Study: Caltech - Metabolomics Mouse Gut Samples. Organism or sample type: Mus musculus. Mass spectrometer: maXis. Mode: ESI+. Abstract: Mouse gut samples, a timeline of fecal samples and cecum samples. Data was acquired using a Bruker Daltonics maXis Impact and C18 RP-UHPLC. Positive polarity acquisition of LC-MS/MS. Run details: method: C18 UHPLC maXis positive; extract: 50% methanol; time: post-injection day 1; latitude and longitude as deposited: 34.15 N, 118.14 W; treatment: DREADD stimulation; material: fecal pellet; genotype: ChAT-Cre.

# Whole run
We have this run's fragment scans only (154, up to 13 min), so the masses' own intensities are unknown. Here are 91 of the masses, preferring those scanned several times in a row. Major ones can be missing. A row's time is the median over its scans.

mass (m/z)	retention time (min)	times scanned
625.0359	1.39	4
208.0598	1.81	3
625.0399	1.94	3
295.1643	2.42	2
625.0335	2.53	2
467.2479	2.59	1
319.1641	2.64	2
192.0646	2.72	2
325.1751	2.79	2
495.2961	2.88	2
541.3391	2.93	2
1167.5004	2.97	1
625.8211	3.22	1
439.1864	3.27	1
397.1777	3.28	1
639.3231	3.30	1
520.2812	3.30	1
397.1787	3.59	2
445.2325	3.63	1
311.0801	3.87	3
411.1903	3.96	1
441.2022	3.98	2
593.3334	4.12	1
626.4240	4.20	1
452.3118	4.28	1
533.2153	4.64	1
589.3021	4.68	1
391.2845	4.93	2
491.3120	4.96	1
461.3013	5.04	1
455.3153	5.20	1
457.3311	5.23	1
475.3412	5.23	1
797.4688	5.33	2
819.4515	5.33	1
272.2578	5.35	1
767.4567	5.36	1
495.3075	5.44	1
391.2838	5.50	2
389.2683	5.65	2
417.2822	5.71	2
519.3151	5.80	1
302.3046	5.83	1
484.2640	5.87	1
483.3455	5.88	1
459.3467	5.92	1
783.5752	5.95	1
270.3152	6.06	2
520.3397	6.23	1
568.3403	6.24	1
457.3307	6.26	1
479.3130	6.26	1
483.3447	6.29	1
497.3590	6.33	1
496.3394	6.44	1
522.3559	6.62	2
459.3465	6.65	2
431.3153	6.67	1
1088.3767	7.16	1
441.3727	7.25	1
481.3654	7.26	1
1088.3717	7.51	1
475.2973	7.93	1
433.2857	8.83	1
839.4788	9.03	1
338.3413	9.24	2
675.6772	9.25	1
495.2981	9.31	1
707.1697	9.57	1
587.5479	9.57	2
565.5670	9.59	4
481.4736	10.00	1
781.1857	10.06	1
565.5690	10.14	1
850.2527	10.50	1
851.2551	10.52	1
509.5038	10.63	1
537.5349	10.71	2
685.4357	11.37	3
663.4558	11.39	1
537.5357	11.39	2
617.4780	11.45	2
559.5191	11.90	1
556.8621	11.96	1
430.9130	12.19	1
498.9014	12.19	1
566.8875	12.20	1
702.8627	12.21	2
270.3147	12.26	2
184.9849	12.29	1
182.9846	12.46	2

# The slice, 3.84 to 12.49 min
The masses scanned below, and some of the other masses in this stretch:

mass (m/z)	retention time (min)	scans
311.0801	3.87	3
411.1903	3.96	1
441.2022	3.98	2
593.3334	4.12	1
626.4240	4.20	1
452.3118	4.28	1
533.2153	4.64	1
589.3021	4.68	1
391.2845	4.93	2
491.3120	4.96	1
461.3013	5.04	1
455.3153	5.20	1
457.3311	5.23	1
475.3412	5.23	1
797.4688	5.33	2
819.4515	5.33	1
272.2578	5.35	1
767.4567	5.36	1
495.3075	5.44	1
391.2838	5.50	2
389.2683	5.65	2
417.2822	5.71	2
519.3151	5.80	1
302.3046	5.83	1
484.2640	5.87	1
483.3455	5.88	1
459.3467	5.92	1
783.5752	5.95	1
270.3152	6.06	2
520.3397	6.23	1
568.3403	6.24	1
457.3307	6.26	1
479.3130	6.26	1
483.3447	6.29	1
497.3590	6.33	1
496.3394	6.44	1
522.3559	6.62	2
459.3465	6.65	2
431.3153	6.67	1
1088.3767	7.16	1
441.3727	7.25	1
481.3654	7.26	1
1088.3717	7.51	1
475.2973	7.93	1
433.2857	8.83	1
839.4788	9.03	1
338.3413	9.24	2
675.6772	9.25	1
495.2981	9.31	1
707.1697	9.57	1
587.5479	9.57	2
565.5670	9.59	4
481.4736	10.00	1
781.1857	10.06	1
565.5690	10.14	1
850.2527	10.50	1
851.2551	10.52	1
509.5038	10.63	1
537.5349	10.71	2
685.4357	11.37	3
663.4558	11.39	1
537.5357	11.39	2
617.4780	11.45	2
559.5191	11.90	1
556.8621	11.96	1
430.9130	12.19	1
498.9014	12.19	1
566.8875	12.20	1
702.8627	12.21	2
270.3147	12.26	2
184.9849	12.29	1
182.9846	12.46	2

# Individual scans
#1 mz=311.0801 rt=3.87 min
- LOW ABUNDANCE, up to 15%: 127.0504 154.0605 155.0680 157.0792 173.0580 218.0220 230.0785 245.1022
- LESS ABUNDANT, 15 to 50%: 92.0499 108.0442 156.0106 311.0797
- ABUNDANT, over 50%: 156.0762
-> Fragments: 156.0762 C6H10N3O2+, 156.0106 C6H6NO2S+, 108.0442 C6H6NO+. [M+H]+ of C12H14N4O4S, probably Sulfadimethoxine, COc1cc(NS(=O)(=O)c2ccc(N)cc2)nc(OC)n1. Likely class: Benzene and substituted derivatives.
Ranked candidates for C12H14N4O4S [M+H]+: Sulfadimethoxine, COc1cc(NS(=O)(=O)c2ccc(N)cc2)nc(OC)n1: 0.79; sulphamoprine, COc1cc(OC)nc(NS(=O)(=O)c2ccc(N)cc2)n1: 0.09; Sulfadoxine, COc1ncnc(NS(=O)(=O)c2ccc(N)cc2)c1OC: 0.05; not listed: 0.07

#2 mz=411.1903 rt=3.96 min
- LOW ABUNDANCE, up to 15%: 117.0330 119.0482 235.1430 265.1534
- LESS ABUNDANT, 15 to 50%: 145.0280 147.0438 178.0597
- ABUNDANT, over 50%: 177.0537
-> Peaks explained: 177.0537 C10H9O3+, 147.0438 C9H7O2+. [M+H]+ of C23H26N2O5, probably COc1cc(C=CC(=O)NCCCCNC(=O)C=Cc2ccc(O)cc2)ccc1O. Likely class: Cinnamic acids and derivatives.
Ranked candidates for C23H26N2O5 [M+H]+: COc1cc(C=CC(=O)NCCCCNC(=O)C=Cc2ccc(O)cc2)ccc1O: 0.72; Coumaroyl feruloylputrescine, COc1cc(C=CC(=O)N(CCCCN)C(=O)C=Cc2ccc(O)cc2)ccc1O: 0.04; not listed: 0.24

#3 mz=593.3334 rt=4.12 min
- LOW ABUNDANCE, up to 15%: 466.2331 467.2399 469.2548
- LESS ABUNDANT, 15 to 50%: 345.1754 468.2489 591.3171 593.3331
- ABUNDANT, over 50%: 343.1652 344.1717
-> Fragments: 468.2489 C26H34N3O5+, 466.2331 C26H32N3O5+, 343.1652 C19H23N2O4+. C33H45N4O6+; most likely C33H44N4O6 as [M+H]+. No structure assigned. Likely class: Tetrapyrroles and derivatives.
Ranked candidates for C33H44N4O6 [M+H]+: CCC1=C(C)C(=O)NC1CC1=NC(=Cc2[nH]c(CC3NC(=O)C(CC)C3C)c(C)c2CCC(=O)O)C(CCC(=O)O)=C1C (in silico): 0.12; CCC=C(C)C(Cc1[nH]c(C=C2N=C(CC3NC(=O)C(C)=C3CC)C(C)=C2CCC(=O)O)c(CCC(=O)O)c1C)NC=O: 0.04; not listed: 0.84

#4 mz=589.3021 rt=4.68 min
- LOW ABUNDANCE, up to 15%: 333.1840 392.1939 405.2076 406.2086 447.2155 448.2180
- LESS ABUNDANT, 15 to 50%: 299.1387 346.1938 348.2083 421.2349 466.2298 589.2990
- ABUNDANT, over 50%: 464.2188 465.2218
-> Peaks explained: 447.2155 C28H31O5+, 333.1840 C23H25O2+, 299.1387 C17H19N2O3+. C33H41N4O6+; most likely C33H40N4O6 as [M+H]+. No structure assigned. Likely class: Tetrapyrroles and derivatives.
Ranked candidates for C33H40N4O6 [M+H]+: CC=C1C(=CC2=NC(=Cc3[nH]c(CC4NC(=O)C(CC)=C4C)c(C)c3CCC(=O)O)C(CCC(=O)O)=C2C)NC(=O)C1C (in silico): 0.13; not listed: 0.87

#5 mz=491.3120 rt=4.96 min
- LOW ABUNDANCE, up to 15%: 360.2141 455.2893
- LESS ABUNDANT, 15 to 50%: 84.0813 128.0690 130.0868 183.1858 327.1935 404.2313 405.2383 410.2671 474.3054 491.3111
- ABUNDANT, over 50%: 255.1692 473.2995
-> Losses from the precursor: H2O to 473.2995, 2 H2O to 455.2893. Tentative composition C27H43N2O6+. This scan alone may not settle the call.

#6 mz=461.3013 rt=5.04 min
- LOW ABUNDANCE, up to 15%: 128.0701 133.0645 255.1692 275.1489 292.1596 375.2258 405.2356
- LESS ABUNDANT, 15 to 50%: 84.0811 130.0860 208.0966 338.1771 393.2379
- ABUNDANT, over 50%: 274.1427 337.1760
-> Losses from the precursor: C5H8 to 393.2379. Assigned product ions: 393.2379 C21H33N2O5+, 337.1760 C17H25N2O5+, 274.1427 C16H20NO3+, 208.0966 C11H14NO3+. C26H41N2O5+; most likely C26H40N2O5 as [M+H]+. No structure assigned.

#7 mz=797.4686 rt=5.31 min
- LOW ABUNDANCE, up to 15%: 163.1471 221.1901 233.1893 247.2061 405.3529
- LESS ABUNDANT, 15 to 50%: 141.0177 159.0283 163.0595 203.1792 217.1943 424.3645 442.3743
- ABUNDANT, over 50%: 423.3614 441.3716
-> Assigned product ions: 441.3716 C30H49O2+, 423.3614 C30H47O+, 217.1943 C16H25+, 203.1792 C15H23+, 163.0595 C6H11O5+, 141.0177 C6H5O4+. Tentatively Soyasaponin III, CC1(C)CC(O)C2(C)CCC3(C)C(=CCC4C5(C)CCC(OC6OC(C(=O)O)C(O)C(O)C6OC6OC(CO)C(O)C(O)C6O)C(C)(CO)C5CCC43C)C2C1 or a related isomer (C42H68O14, [M+H]+).

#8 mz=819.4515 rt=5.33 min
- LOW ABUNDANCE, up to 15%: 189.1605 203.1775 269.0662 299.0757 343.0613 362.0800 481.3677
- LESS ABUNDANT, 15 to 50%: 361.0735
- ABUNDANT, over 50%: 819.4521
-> Comes out with scan 7, and the two masses fit one molecule, C42H68O14, as [M+H]+ there and [M+Na]+ here. Assigned ions: 481.3677 C32H49O3+, 361.0735 C12H18NaO11+, 343.0613 C12H16NaO10+, 269.0662 C12H13O7+. Tentatively Soyasaponin III, CC1(C)CC(O)C2(C)CCC3(C)C(=CCC4C5(C)CCC(OC6OC(C(=O)O)C(O)C(O)C6OC6OC(CO)C(O)C(O)C6O)C(C)(CO)C5CCC43C)C2C1 or a related isomer (C42H68O14, [M+Na]+).

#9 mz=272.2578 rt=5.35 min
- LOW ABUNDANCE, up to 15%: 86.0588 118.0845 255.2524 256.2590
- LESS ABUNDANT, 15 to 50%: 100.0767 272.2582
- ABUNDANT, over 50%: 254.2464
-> Losses from the precursor: H2O to 254.2464. Tentative composition C16H34NO2+. This ion alone may not settle the call.

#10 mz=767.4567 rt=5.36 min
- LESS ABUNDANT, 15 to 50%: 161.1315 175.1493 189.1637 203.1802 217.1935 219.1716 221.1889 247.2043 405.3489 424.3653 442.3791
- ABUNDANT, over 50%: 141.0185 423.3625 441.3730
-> Assigned ions: 441.3730 C30H49O2+, 423.3625 C30H47O+, 221.1889 C15H25O+, 189.1637 C14H21+, 161.1315 C12H17+, 141.0185 C6H5O4+. Likely Soyasaponin IV, CC1(C)CC(O)C2(C)CCC3(C)C(=CCC4C5(C)CCC(OC6OC(C(=O)O)C(O)C(O)C6OC6OCC(O)C(O)C6O)C(C)(CO)C5CCC43C)C2C1 or a close isomer (C41H66O13, [M+H]+).
Ranked candidates for C41H66O13 [M+H]+: Soyasaponin IV, CC1(C)CC(O)C2(C)CCC3(C)C(=CCC4C5(C)CCC(OC6OC(C(=O)O)C(O)C(O)C6OC6OCC(O)C(O)C6O)C(C)(CO)C5CCC43C)C2C1: 0.31; CC1(C)CC(O)C2(C)CCC3(C)C(=CCC4C5(C)CCC(OC6OC(C(=O)O)C(O)C(O)C6OC6OC(CO)C(O)C6O)C(C)(CO)C5CCC43C)C2C1: 0.05; not listed: 0.64

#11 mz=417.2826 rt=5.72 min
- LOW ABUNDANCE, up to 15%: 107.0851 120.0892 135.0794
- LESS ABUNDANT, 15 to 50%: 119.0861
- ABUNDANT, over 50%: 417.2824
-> Tentative composition C20H42NaO7+. This ion alone may not settle the call.

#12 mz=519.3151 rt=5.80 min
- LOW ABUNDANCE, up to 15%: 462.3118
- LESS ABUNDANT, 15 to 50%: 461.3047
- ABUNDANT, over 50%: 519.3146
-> Tentative composition C24H48NaO10+. This scan alone may not settle the call.

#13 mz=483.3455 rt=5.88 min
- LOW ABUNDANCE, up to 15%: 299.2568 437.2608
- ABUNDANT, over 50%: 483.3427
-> Tentative composition C29H48NaO4+. This ion alone may not settle the call.

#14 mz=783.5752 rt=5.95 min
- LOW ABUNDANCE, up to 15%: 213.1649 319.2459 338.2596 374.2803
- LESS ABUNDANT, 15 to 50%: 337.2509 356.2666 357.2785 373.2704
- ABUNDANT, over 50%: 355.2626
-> Fragment formulas: 357.2785 C24H37O2+, 355.2626 C24H35O2+. Tentatively CC(CCC(=O)O)C1CCC2C3C(O)CC4CC(OC(=O)CCC(C)C5CCC6C7C(O)CC8CC(O)CCC8(C)C7CC(O)C56C)CCC4(C)C3CCC12C or a related isomer (C48H78O8, [M+H]+).
Ranked candidates for C48H78O8 [M+H]+: CC(CCC(=O)O)C1CCC2C3C(O)CC4CC(OC(=O)CCC(C)C5CCC6C7C(O)CC8CC(O)CCC8(C)C7CC(O)C56C)CCC4(C)C3CCC12C: 0.42; CC(CCC(=O)OC1CCC2(C)C(C1)CC(O)C1C2CC(O)C2(C)C(C(C)CCC(=O)O)CCC12)C1CCC2C3CCC4CC(O)CCC4(C)C3CC(O)C12C: 0.12; CC(CCC(=O)OC1CCC2(C)C(C1)CC(O)C1C2CC(O)C2(C)C(C(C)CCC(=O)O)CCC12)C1CCC2C3C(O)CC4CC(O)CCC4(C)C3CCC12C: 0.07; not listed: 0.39

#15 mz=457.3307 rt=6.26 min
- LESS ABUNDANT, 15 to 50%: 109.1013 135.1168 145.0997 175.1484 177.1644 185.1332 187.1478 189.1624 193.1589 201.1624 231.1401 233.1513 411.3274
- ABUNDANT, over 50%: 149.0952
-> Peaks explained: 193.1589 C13H21O+, 187.1478 C14H19+, 177.1644 C13H21+, 175.1484 C13H19+, 149.0952 C10H13O+, 109.1013 C8H13+. C29H45O4+; most likely C29H44O4 as [M+H]+. No structure assigned.
Ranked candidates for C29H44O4 [M+H]+: 30-Norhederagenin, C=C1CCC2(C(=O)O)CCC3(C)C(=CCC4C5(C)CCC(O)C(C)(CO)C5CCC43C)C2C1: 0.11; CC(C)=CCCC1=C2C(CC3(C)C2CC(O)C2C4(C)CCC(O)C(C)C4CCC23C)OC1=O: 0.04; not listed: 0.85

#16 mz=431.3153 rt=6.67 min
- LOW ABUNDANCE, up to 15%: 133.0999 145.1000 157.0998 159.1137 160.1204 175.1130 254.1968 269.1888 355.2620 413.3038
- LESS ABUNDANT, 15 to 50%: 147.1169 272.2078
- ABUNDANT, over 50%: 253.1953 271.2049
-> Losses from the precursor: H2O to 413.3038. Tentative composition C27H43O4+. The call may need more than this one scan.

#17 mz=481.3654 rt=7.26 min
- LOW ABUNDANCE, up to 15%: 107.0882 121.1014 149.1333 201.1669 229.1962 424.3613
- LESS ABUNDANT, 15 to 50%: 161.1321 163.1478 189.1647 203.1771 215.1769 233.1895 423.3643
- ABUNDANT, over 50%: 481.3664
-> Peaks explained: 233.1895 C16H25O+, 163.1478 C12H19+, 161.1321 C12H17+, 121.1014 C9H13+. C30H50NaO3+; most likely C30H50O3 as [M+Na]+. No structure assigned.

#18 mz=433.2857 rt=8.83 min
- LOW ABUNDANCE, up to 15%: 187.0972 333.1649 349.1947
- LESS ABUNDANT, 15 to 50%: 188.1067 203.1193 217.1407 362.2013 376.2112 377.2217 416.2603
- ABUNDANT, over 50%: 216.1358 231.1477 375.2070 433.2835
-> Losses from the precursor: NH3 to 416.2603, C4H8 to 377.2217. Ion formula C28H37N2O2+; adduct and structure open. This scan alone may not settle the call.

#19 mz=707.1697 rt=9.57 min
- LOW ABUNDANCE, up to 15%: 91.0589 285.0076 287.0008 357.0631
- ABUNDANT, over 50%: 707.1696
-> Likely siloxane background ion. This scan alone may not settle the call.

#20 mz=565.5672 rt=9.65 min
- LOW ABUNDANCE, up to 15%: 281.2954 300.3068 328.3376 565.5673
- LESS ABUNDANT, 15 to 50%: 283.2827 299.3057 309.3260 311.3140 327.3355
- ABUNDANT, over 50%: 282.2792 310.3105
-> Assigned product ions: 327.3355 C20H43N2O+, 310.3105 C20H40NO+, 299.3057 C18H39N2O+, 282.2792 C18H36NO+. Likely N-[2-(hexadecanoylamino)ethyl]octadecanamide, CCCCCCCCCCCCCCCCCC(=O)NCCNC(=O)CCCCCCCCCCCCCCC or a close isomer (C36H72N2O2, [M+H]+). Likely class: Fatty Acyls.

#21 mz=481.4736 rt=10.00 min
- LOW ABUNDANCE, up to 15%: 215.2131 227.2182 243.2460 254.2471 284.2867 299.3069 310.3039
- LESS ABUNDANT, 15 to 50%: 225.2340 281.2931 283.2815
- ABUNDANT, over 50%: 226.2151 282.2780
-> Tentative formulas, best first: C30H61N2O2+ 0.37. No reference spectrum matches.

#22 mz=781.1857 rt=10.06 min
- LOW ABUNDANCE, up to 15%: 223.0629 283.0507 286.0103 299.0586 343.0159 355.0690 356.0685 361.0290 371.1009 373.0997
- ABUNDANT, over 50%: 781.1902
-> Likely siloxane background ion. This scan alone may not settle the call.

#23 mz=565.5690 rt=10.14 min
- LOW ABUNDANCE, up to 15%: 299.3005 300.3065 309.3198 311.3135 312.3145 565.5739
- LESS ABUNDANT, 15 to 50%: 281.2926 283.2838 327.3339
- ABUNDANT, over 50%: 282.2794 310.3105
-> Tentative composition C36H73N2O2+. The call may need more than this one scan.
Ranked candidates for C36H72N2O2 [M+H]+: N-[2-(hexadecanoylamino)ethyl]octadecanamide, CCCCCCCCCCCCCCCCCC(=O)NCCNC(=O)CCCCCCCCCCCCCCC: 0.08; CCCCCCCCCCCCCCCC(=O)NCCN(CC)C(=O)CCCCCCCCCCCCCCC (in silico): 0.04; not listed: 0.88

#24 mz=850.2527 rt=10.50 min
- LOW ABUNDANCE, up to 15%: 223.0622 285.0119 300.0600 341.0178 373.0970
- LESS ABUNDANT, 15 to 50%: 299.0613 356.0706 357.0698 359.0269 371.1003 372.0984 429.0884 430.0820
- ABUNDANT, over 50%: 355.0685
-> Likely siloxane background ion.

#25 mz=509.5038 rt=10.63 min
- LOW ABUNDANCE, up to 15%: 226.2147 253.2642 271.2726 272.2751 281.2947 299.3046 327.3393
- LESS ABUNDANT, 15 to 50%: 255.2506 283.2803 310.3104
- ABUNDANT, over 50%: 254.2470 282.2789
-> Assigned ions: 310.3104 C20H40NO+, 282.2789 C18H36NO+, 281.2947 C18H37N2+, 254.2470 C16H32NO+. Tentatively N-[2-(tetradecanoylamino)ethyl]hexadecanamide, CCCCCCCCCCCCCCCC(=O)NCCNC(=O)CCCCCCCCCCCCC or a related isomer (C32H64N2O2, [M+H]+). Likely class: Fatty Acyls.

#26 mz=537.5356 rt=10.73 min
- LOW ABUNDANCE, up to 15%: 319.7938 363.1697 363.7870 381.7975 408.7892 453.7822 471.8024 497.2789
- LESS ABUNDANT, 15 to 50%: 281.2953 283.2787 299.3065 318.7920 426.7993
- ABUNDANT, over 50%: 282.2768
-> Assigned ions: 299.3065 C18H39N2O+, 281.2953 C18H37N2+. Ion formula C34H69N2O2+; adduct and structure open.

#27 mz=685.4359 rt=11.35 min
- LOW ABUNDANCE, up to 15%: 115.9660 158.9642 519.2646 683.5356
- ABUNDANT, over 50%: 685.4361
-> Ion formula C42H63NaO4P+; adduct and structure open. This ion alone may not settle the call.

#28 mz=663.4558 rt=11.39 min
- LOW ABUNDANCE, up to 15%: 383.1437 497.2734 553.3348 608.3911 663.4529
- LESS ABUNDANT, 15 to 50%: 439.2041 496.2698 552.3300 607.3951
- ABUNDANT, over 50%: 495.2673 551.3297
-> Assigned product ions: 551.3297 C34H48O4P+, 495.2673 C30H40O4P+, 439.2041 C26H32O4P+. [M+H]+ of Tris(2,4-di-tert-butylphenyl)phosphate (C42H63O4P); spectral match. CC(C)(C)c1ccc(OP(=O)(Oc2ccc(C(C)(C)C)cc2C(C)(C)C)Oc2ccc(C(C)(C)C)cc2C(C)(C)C)c(C(C)(C)C)c1. Belongs to Organic acids and derivatives > Organic phosphoric acids and derivatives.

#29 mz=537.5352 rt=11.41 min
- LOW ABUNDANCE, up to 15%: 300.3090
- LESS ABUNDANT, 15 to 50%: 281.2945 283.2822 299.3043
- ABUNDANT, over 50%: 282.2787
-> Fragments: 299.3043 C18H39N2O+, 282.2787 C18H36NO+, 281.2945 C18H37N2+. Tentatively N-[2-(hexadecanoylamino)ethyl]hexadecanamide, CCCCCCCCCCCCCCCC(=O)NCCNC(=O)CCCCCCCCCCCCCCC or a related isomer (C34H68N2O2, [M+H]+). Likely class: Fatty Acyls.

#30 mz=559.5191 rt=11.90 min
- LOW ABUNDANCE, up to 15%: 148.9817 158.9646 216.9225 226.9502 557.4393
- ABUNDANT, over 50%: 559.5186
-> Likely inorganic or metal-containing ion.

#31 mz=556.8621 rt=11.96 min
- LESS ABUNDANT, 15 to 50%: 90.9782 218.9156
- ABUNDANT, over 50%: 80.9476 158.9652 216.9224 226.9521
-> Likely inorganic or metal-containing ion.

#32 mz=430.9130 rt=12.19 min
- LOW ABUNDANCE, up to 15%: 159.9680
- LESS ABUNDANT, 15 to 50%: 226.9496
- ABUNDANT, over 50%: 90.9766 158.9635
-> Likely salt cluster ion.

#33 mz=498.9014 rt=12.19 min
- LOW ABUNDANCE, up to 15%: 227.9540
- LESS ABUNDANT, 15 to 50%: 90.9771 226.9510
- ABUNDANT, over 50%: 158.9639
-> Likely salt cluster ion.

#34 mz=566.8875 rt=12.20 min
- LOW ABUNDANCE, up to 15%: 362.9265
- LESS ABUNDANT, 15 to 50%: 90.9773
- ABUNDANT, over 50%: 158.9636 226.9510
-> Likely salt cluster ion.

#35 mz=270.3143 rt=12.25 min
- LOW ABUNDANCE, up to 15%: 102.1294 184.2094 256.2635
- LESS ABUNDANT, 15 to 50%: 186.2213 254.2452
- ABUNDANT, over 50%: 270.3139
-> Ion formula C18H40N+; adduct and structure open. Likely class: Organonitrogen compounds. This scan alone may not settle the call.

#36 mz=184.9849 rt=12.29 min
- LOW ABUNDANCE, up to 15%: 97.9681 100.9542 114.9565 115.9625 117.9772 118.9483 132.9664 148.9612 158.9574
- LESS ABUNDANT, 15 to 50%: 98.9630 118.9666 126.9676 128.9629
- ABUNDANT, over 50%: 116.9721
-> Likely inorganic or metal-containing ion.

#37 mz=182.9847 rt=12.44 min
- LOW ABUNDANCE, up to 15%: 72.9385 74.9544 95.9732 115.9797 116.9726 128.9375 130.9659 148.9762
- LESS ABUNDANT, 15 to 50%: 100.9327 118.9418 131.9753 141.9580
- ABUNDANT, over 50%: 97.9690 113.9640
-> Likely inorganic or metal-containing ion.

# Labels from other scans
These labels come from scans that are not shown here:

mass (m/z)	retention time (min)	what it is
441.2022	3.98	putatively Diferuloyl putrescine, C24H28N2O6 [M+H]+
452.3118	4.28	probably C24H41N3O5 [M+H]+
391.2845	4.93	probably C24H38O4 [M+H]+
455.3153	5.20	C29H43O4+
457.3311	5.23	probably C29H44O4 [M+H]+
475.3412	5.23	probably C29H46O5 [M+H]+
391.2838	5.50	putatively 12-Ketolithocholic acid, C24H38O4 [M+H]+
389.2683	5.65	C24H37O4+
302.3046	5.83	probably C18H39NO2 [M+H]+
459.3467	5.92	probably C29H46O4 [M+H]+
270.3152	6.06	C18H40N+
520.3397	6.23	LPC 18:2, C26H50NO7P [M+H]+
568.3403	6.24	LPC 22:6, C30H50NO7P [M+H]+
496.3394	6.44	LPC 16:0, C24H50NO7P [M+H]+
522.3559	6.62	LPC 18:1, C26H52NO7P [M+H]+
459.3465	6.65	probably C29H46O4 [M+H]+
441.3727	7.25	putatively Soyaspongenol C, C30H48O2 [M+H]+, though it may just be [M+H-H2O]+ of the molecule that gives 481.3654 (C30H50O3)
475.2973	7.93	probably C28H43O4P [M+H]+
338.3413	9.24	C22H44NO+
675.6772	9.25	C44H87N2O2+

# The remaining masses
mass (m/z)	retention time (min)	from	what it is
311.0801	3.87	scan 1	likely Sulfadimethoxine, C12H14N4O4S [M+H]+, often an added standard
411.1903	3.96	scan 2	likely COc1cc(C=CC(=O)NCCCCNC(=O)C=Cc2ccc(O)cc2)ccc1O, C23H26N2O5 [M+H]+
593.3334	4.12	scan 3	probably C33H44N4O6 [M+H]+
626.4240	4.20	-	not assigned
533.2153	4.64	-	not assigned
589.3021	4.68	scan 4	probably C33H40N4O6 [M+H]+
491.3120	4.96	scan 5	tentatively C27H43N2O6+
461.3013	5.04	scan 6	probably C26H40N2O5 [M+H]+
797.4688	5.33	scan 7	tentatively Soyasaponin III or an isomer, C42H68O14 [M+H]+
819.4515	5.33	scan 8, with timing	probably [M+Na]+ of the molecule that gives 797.4688 (tentatively Soyasaponin III or an isomer)
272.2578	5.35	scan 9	tentatively C16H34NO2+
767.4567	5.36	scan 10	likely Soyasaponin IV or an isomer, C41H66O13 [M+H]+
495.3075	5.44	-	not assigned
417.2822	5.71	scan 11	tentatively C20H42NaO7+
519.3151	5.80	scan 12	tentatively C24H48NaO10+
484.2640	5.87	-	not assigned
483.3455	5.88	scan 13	tentatively C29H48NaO4+
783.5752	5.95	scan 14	tentatively CC(CCC(=O)O)C1CCC2C3C(O)CC4CC(OC(=O)CCC(C)C5CCC6C7C(O)CC8CC(O)CCC8(C)C7CC(O)C56C)CCC4(C)C3CCC12C or an isomer, C48H78O8 [M+H]+
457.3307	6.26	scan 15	probably C29H44O4 [M+H]+
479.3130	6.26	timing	probably [M+Na]+ of the molecule that gives 457.3307 (C29H44O4)
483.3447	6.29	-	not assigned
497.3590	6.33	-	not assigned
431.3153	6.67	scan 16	tentatively C27H43O4+
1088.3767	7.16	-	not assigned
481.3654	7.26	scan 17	probably C30H50O3 [M+Na]+
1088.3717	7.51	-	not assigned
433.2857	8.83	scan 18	probably C28H37N2O2+
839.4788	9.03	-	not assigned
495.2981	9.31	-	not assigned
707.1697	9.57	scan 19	probably a siloxane background ion
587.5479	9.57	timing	probably [M+Na]+ of the molecule that gives 565.5670 (likely N-[2-(hexadecanoylamino)ethyl]octadecanamide or an isomer), usually a lab contaminant
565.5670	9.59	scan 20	likely N-[2-(hexadecanoylamino)ethyl]octadecanamide or an isomer, C36H72N2O2 [M+H]+, usually a lab contaminant
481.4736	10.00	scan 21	not assigned
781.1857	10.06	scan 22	probably a siloxane background ion
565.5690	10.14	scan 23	tentatively C36H73N2O2+
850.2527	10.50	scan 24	probably a siloxane background ion
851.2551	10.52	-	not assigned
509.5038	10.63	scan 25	tentatively N-[2-(tetradecanoylamino)ethyl]hexadecanamide or an isomer, C32H64N2O2 [M+H]+, usually a lab contaminant
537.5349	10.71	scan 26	probably C34H69N2O2+
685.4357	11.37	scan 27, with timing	probably [M+Na]+ of the molecule that gives 663.4558 (putatively Tris(2,4-di-tert-butylphenyl)phosphate), usually a lab contaminant
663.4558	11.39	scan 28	putatively Tris(2,4-di-tert-butylphenyl)phosphate, C42H63O4P [M+H]+, usually a lab contaminant
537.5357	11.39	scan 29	tentatively N-[2-(hexadecanoylamino)ethyl]hexadecanamide or an isomer, C34H68N2O2 [M+H]+, usually a lab contaminant
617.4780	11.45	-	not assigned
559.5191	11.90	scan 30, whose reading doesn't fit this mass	not assigned
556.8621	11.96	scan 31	probably an inorganic or metal-containing ion
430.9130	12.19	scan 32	probably a salt cluster ion
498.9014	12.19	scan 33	probably a salt cluster ion
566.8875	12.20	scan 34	probably a salt cluster ion
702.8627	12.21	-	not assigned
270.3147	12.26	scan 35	probably C18H40N+
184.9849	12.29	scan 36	probably an inorganic or metal-containing ion
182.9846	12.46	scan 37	probably an inorganic or metal-containing ion

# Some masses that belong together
- At 5.33 min, 2 masses probably come from one molecule, tentatively Soyasaponin III or an isomer (C42H68O14): 797.4688 [M+H]+ and 819.4515 [M+Na]+.
- At 6.26 min, 2 masses probably come from one molecule, C29H44O4: 457.3307 [M+H]+ and 479.3130 [M+Na]+.
- At 9.59 min, 2 masses probably come from one molecule, likely N-[2-(hexadecanoylamino)ethyl]octadecanamide or an isomer (C36H72N2O2), usually a lab contaminant: 565.5670 [M+H]+ and 587.5479 [M+Na]+.
- At 11.39 min, 2 masses probably come from one molecule, putatively Tris(2,4-di-tert-butylphenyl)phosphate (C42H63O4P), usually a lab contaminant: 663.4558 [M+H]+ and 685.4357 [M+Na]+.